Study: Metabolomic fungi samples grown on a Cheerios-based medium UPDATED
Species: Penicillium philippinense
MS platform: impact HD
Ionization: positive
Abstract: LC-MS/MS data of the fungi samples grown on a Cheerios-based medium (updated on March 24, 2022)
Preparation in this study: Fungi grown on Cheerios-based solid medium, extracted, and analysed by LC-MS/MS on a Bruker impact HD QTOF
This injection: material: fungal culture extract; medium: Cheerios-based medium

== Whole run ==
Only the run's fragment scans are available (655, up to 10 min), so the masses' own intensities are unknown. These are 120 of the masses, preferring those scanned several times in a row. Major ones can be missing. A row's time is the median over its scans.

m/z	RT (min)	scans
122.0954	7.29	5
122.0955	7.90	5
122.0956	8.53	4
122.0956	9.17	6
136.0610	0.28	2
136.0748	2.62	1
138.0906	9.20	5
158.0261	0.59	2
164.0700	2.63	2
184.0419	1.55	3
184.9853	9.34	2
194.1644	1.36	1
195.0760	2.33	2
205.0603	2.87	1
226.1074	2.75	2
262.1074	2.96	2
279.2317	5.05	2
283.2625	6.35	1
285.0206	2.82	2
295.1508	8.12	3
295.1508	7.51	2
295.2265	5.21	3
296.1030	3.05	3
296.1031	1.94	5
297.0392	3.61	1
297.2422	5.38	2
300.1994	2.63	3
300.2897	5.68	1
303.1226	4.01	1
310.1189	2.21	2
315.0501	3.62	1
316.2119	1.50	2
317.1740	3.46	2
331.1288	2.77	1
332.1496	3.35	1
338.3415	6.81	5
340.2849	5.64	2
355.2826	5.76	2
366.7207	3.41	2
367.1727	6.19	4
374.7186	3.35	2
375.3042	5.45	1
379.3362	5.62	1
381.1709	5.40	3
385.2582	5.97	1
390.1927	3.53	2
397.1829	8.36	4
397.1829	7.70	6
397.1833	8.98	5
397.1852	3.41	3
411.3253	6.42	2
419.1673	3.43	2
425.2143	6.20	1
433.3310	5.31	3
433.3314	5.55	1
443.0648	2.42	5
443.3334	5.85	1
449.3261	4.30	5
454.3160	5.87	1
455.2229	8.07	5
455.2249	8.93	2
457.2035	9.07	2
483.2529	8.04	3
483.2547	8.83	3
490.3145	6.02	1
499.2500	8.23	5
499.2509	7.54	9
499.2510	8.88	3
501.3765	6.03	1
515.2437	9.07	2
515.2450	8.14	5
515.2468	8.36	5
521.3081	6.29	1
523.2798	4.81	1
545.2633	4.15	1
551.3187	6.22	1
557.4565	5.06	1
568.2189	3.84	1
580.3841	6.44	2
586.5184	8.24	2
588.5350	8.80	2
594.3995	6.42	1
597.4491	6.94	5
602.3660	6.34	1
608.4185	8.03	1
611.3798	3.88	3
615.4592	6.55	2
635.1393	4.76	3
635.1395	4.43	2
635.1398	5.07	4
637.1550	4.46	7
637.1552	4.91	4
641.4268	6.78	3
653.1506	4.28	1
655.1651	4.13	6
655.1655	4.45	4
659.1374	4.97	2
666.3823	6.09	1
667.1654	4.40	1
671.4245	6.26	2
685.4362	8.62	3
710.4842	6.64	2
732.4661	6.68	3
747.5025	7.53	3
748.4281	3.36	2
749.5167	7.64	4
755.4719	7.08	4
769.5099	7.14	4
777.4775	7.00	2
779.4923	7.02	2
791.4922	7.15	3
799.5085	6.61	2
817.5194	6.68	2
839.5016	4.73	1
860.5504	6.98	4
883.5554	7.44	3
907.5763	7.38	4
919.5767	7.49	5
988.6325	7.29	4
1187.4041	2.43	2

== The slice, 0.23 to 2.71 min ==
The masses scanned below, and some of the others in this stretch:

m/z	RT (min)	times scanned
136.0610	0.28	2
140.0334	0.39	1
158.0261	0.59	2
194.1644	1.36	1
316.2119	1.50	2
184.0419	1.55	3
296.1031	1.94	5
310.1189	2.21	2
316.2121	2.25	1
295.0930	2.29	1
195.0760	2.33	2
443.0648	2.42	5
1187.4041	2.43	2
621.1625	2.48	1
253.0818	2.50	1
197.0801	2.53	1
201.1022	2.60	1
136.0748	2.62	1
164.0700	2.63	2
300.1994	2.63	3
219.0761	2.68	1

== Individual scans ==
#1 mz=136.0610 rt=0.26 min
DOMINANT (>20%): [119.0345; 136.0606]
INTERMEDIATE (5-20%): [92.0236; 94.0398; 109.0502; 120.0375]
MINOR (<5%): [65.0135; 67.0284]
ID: The ion is C5H6N5+. Class: Imidazopyrimidines.
Peaks:
- m/z 92.0236 C4H2N3+
- m/z 94.0398 C4H4N3+
- m/z 109.0502 C4H5N4+
- m/z 119.0345 C5H3N4+
- m/z 136.0606 C5H6N5+ precursor

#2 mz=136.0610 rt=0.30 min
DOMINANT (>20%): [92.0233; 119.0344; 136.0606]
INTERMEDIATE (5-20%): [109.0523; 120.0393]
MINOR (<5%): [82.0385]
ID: The ion is C5H6N5+.
Peaks:
- m/z 92.0233 C4H2N3+
- m/z 119.0344 C5H3N4+
- m/z 136.0606 C5H6N5+ precursor

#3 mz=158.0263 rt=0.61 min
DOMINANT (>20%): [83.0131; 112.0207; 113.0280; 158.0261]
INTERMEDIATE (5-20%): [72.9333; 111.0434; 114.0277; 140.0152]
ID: Likely Cc1ncsc1CC(=O)O (C6H7NO2S, [M+H]+).
Peaks:
- m/z 83.0131 C4H3O2+
- m/z 111.0434 C6H7O2+
- m/z 112.0207 C5H6NS+
- m/z 140.0152 C6H6NOS+
- m/z 158.0261 C6H8NO2S+ precursor
Structure candidates for C6H7NO2S [M+H]+, most likely first:
- Cc1ncsc1CC(=O)O 73%
- none of these 27%

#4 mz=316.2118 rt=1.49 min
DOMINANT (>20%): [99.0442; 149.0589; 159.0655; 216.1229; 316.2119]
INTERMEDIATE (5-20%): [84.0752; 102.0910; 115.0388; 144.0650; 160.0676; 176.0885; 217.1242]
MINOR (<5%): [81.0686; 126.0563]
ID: C16H30NO5+; most likely C16H29NO5 as [M+H]+. No structure assigned.
Peaks:
- m/z 81.0686 C6H9+
- m/z 99.0442 C5H7O2+
- m/z 102.0910 C5H12NO+
- m/z 115.0388 C5H7O3+
- m/z 144.0650 C6H10NO3+
- m/z 149.0589 C9H9O2+
- m/z 216.1229 C10H18NO4+
- m/z 316.2119 C16H30NO5+ precursor
Structure candidates for C16H29NO5 [M+H]+, most likely first:
- COC(=O)CCC(=O)OCCN1C(C)(C)CC(O)CC1(C)C 62%
- C=C(CC(=O)OC)OOCCN1C(C)(C)CC(O)CC1(C)C 6%
- COC(=O)CCC(=O)OCCN1C(C)(C)CCC(O)C1(C)C 3%
- none of these 29%

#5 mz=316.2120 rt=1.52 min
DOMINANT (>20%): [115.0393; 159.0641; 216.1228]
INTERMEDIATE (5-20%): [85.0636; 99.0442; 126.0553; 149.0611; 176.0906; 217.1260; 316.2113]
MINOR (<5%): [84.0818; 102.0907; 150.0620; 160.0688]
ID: [M+H]+ of C16H29NO5; best candidate, uncertain: COC(=O)CCC(=O)OCCN1C(C)(C)CC(O)CC1(C)C.
Peaks:
- m/z 85.0636 C5H9O+
- m/z 99.0442 C5H7O2+
- m/z 102.0907 C5H12NO+
- m/z 115.0393 C5H7O3+
- m/z 159.0641 C7H11O4+
- m/z 176.0906 C7H14NO4+
- m/z 216.1228 C10H18NO4+
- m/z 316.2113 C16H30NO5+ precursor
Structure candidates for C16H29NO5 [M+H]+, most likely first:
- COC(=O)CCC(=O)OCCN1C(C)(C)CC(O)CC1(C)C 50%
- C=C(CC(=O)OC)OOCCN1C(C)(C)CC(O)CC1(C)C 6%
- COC(=O)CCC(=O)OCCN1C(C)(C)CCC(O)C1(C)C 3%
- none of these 41%

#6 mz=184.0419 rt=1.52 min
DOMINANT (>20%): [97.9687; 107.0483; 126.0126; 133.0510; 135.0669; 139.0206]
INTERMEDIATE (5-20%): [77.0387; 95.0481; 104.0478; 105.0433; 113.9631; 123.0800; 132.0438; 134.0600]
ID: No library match. Tentative formulas, best first: C8H10NO2S+ 0.83. The first would be C8H9NO2S as [M+H]+. If C8H10NO2S+: fragments: 139.0206 C7H7OS+, 134.0600 C8H8NO+, 132.0438 C8H6NO+, 113.9631 C3NO2S+, 107.0483 C7H7O+, 97.9687 C3NOS+, 95.0481 C6H7O+, 77.0387 C6H5+. Neutral losses: CH3NO to 139.0206.

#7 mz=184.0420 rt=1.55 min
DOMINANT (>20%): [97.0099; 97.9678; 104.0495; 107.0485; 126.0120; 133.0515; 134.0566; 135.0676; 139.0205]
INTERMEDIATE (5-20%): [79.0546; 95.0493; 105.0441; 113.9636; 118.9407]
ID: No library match. Tentative formulas, best first: C8H10NO2S+ 0.79. The first would be C8H9NO2S as [M+H]+. If C8H10NO2S+: fragments: 139.0205 C7H7OS+, 113.9636 C3NO2S+, 107.0485 C7H7O+, 104.0495 C7H6N+, 97.0099 C5H5S+, 95.0493 C6H7O+, 79.0546 C6H7+. Neutral losses: CH3NO to 139.0205.

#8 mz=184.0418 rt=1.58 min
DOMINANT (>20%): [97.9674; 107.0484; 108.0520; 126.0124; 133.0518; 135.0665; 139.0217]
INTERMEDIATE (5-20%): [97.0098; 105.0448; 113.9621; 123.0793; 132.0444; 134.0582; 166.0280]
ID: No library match. No confident formula.

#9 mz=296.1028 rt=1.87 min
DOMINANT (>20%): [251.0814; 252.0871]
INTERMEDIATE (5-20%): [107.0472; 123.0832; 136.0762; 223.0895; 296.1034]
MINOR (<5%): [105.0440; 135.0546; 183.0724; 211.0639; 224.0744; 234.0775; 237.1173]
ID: Tentative composition C16H14N3O3+.
Peaks:
- m/z 107.0472 C5H5N3+•
- m/z 135.0546 C7H7N2O+
- m/z 251.0814 C15H11N2O2+
- m/z 296.1034 C16H14N3O3+ precursor

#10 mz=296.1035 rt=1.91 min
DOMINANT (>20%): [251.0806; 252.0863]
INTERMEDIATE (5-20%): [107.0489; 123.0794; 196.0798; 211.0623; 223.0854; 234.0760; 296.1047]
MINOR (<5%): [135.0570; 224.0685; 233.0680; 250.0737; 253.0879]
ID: Tentative composition C16H14N3O3+.
Peaks:
- m/z 107.0489 C7H7O+
- m/z 223.0854 C14H11N2O+
- m/z 224.0685 C14H10NO2+
- m/z 251.0806 C15H11N2O2+
- m/z 296.1047 C16H14N3O3+ precursor

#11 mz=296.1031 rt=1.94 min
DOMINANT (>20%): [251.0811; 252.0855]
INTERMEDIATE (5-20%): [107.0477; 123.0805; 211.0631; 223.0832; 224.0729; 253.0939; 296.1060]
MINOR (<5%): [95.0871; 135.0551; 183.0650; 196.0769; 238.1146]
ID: Tentative composition C16H14N3O3+.
Peaks:
- m/z 107.0477 C7H7O+
- m/z 135.0551 C7H7N2O+
- m/z 251.0811 C15H11N2O2+

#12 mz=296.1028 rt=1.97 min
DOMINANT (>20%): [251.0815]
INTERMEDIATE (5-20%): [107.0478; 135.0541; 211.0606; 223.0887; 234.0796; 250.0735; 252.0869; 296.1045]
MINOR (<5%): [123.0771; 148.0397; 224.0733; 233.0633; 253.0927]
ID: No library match. Tentative formulas, best first: C14H19NO4P+ 0.08.

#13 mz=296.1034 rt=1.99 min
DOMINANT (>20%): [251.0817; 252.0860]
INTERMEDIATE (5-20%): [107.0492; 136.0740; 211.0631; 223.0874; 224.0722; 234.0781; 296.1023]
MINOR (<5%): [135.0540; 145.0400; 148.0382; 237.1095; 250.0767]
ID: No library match. Tentative formulas, best first: C14H19NO4P+ 0.11. Neutral losses: CH3NO to 251.0817. By mass alone: 107.0492 C7H7O+.

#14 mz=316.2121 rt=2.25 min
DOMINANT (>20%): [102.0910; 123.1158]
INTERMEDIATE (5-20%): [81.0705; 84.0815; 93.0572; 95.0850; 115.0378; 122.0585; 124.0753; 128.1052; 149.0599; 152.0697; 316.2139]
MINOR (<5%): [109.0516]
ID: C16H30NO5+; most likely C16H29NO5 as [M+H]+. No structure assigned.
Peaks:
- m/z 95.0850 C7H11+
- m/z 102.0910 C5H12NO+
- m/z 115.0378 C5H7O3+
- m/z 122.0585 C7H8NO+
- m/z 123.1158 C9H15+
- m/z 124.0753 C7H10NO+
- m/z 152.0697 C8H10NO2+
Structure candidates for C16H29NO5 [M+H]+, most likely first:
- COC(=O)CCC(=O)OCCN1C(C)(C)CC(O)CC1(C)C 11%
- CC1(C)CC(OC(=O)CCCC(=O)O)CC(C)(C)N1CCO (in silico) 3%
- COC(=O)CCC(=O)OC1CC(C)(C)N(CCO)C(C)(C)C1 (in silico) 3%
- none of these 83%

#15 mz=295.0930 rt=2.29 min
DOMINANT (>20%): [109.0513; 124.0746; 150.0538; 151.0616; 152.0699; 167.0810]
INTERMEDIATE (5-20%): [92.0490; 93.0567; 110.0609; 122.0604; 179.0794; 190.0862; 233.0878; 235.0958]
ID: Tentative composition C13H15N2O6+.
Peaks:
- m/z 92.0490 C6H6N+
- m/z 93.0567 C6H7N+•
- m/z 109.0513 C6H7NO+•
- m/z 124.0746 C7H10NO+
- m/z 150.0538 C8H8NO2+
- m/z 151.0616 C8H9NO2+•
- m/z 152.0699 C8H10NO2+
- m/z 167.0810 C8H11N2O2+
- m/z 190.0862 C11H12NO2+
Structure candidates for C13H14N2O6 [M+H]+, most likely first:
- O=C(CCCCN1C(=O)C=CC1=O)ON1C(=O)CCC1=O 43%
- COc1c(C(=O)ON2C(=O)CCC2=O)cc(C)n(C)c1=O 12%
- none of these 45%

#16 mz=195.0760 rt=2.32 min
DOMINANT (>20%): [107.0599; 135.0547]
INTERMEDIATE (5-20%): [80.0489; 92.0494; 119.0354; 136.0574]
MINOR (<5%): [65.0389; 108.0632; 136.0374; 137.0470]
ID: C9H11N2O3+; most likely C9H10N2O3 as [M+H]+. No structure assigned.
Peaks:
- m/z 80.0489 C5H6N+
- m/z 92.0494 C6H6N+
- m/z 107.0599 C6H7N2+
- m/z 135.0547 C7H7N2O+

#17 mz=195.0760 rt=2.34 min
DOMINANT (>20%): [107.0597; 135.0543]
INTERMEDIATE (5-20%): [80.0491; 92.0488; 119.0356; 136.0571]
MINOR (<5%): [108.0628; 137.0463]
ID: C9H11N2O3+; most likely C9H10N2O3 as [M+H]+. No structure assigned.
Peaks:
- m/z 80.0491 C5H6N+
- m/z 92.0488 C6H6N+
- m/z 107.0597 C6H7N2+
- m/z 135.0543 C7H7N2O+

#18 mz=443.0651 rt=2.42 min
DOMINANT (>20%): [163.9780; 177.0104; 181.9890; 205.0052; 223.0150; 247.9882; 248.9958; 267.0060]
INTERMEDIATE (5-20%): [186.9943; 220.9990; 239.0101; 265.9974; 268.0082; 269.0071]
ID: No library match. Tentative formulas, best first: C19H15N4O7S+ 0.21.

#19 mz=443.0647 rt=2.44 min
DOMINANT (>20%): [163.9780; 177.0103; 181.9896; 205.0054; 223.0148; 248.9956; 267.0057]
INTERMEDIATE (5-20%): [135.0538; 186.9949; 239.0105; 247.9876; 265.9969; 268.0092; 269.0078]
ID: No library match. Tentative formulas, best first: C19H15N4O7S+ 0.12.

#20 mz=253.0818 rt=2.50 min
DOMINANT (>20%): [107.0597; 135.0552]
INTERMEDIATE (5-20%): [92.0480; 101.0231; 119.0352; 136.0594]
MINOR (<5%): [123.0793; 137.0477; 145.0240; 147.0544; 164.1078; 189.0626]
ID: Tentative composition C11H13N2O5+.
Peaks:
- m/z 92.0480 C6H6N+
- m/z 101.0231 C4H5O3+
- m/z 107.0597 C6H7N2+
- m/z 123.0793 C8H11O+
- m/z 135.0552 C7H7N2O+
Structure candidates for C11H12N2O5 [M+H]+, most likely first:
- 4-(Acetylamino)-3-[(hydroxyacetyl)amino]benzoic acid, CC(=O)Nc1ccc(C(=O)O)cc1NC(=O)CO 39%
- none of these 61%

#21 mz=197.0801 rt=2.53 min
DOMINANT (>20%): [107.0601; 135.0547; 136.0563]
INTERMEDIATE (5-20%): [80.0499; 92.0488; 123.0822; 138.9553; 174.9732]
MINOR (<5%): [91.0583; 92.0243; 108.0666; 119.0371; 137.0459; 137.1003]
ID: The ion is C10H13O4+. This scan alone may not settle the call. Much of the strong signal is not assigned to this ion.

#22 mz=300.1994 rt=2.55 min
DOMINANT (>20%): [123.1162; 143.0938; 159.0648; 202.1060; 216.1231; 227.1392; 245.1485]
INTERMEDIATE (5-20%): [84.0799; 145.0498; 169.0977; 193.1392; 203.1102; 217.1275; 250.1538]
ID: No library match. No confident formula. By mass alone: 123.1162 C9H15+, 84.0799 C5H10N+.

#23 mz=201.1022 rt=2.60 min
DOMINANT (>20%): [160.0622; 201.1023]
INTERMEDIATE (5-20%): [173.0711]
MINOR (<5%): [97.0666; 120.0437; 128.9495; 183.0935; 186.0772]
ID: C12H13N2O+; most likely C12H12N2O as [M+H]+. No structure assigned.
Peaks:
- m/z 120.0437 C7H6NO+
- m/z 160.0622 C9H8N2O+•
- m/z 201.1023 C12H13N2O+ precursor
Structure candidates for C12H12N2O [M+H]+, most likely first:
- O=c1c2ccccc2nc2n1CCCC2 13%
- Oc1cccc2nc3c(nc12)CCCC3 (in silico) 4%
- Oc1ccc2c(c1)N=C1CC=CCC1N2 (in silico) 3%
- none of these 80%

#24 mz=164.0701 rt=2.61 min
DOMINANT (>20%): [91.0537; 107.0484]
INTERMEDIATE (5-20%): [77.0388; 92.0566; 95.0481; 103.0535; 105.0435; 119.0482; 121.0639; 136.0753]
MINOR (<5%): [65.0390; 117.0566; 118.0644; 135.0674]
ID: The ion is C9H10NO2+.
Peaks:
- m/z 65.0390 C5H5+
- m/z 77.0388 C6H5+
- m/z 91.0537 C7H7+
- m/z 95.0481 C6H7O+
- m/z 103.0535 C8H7+
- m/z 107.0484 C7H7O+
- m/z 118.0644 C8H8N+
- m/z 119.0482 C8H7O+
- m/z 121.0639 C8H9O+
- m/z 136.0753 C8H10NO+

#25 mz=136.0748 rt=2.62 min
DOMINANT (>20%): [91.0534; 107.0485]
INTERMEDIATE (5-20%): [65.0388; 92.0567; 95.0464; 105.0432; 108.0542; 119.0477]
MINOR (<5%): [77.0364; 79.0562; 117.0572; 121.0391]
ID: The ion is C8H10NO+.
Peaks:
- m/z 65.0388 C5H5+
- m/z 91.0534 C7H7+
- m/z 107.0485 C7H7O+
- m/z 119.0477 C8H7O+

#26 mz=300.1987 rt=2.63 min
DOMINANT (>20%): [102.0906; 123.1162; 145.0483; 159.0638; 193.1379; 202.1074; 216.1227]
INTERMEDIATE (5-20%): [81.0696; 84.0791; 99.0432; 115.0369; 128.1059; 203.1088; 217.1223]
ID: Probably not a sample metabolite as such: magnesium adduct ion, MgC12H31NO4Na+.

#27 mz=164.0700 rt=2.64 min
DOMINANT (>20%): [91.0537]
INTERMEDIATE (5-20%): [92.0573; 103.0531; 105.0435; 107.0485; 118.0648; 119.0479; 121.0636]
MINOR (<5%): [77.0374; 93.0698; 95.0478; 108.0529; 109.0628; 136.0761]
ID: The ion is C9H10NO2+.
Peaks:
- m/z 77.0374 C6H5+
- m/z 91.0537 C7H7+
- m/z 95.0478 C6H7O+
- m/z 103.0531 C8H7+
- m/z 107.0485 C7H7O+
- m/z 118.0648 C8H8N+
- m/z 119.0479 C8H7O+
- m/z 121.0636 C8H9O+

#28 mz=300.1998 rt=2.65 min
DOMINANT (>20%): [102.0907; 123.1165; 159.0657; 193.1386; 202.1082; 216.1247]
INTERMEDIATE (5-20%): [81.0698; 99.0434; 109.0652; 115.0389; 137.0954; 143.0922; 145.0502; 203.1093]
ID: Probably not a sample metabolite as such: magnesium adduct ion, MgC12H31NO4Na+.

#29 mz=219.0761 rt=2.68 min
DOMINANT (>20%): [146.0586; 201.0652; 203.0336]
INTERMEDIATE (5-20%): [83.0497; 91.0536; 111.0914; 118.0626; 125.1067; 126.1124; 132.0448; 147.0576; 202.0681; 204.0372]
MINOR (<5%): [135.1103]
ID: C11H11N2O3+; most likely C11H10N2O3 as [M+H]+. No structure assigned.
Peaks:
- m/z 91.0536 C7H7+
- m/z 146.0586 C9H8NO+
- m/z 201.0652 C11H9N2O2+
Structure candidates for C11H10N2O3 [M+H]+, most likely first:
- Albuquinone A, CNC1=CC(=O)c2cc(CO)ncc2C1=O 7%
- Vasicinolone, O=c1c2cc(O)ccc2nc2n1CCC2O 5%
- none of these 88%

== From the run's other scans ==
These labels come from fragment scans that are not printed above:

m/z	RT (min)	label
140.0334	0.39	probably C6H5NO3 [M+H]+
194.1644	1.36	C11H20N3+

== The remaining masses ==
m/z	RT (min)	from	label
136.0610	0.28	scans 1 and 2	C5H6N5+
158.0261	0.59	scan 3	likely Cc1ncsc1CC(=O)O, C6H7NO2S [M+H]+
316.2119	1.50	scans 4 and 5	tentatively COC(=O)CCC(=O)OCCN1C(C)(C)CC(O)CC1(C)C, C16H29NO5 [M+H]+, usually a lab contaminant
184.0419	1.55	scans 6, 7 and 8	unknown
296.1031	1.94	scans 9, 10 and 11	tentatively C16H14N3O3+
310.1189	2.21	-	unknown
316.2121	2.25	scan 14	probably C16H29NO5 [M+H]+
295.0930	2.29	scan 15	tentatively C13H15N2O6+
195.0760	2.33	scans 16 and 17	probably C9H10N2O3 [M+H]+
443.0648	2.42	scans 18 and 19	unknown
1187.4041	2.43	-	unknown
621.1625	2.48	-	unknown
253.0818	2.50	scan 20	tentatively C11H13N2O5+
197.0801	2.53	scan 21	probably C10H13O4+ (the spectrum may be mixed)
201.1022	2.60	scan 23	probably C12H12N2O [M+H]+
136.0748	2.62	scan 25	C8H10NO+
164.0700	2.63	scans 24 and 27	C9H10NO2+
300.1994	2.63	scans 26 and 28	probably a magnesium adduct ion
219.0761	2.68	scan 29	probably C11H10N2O3 [M+H]+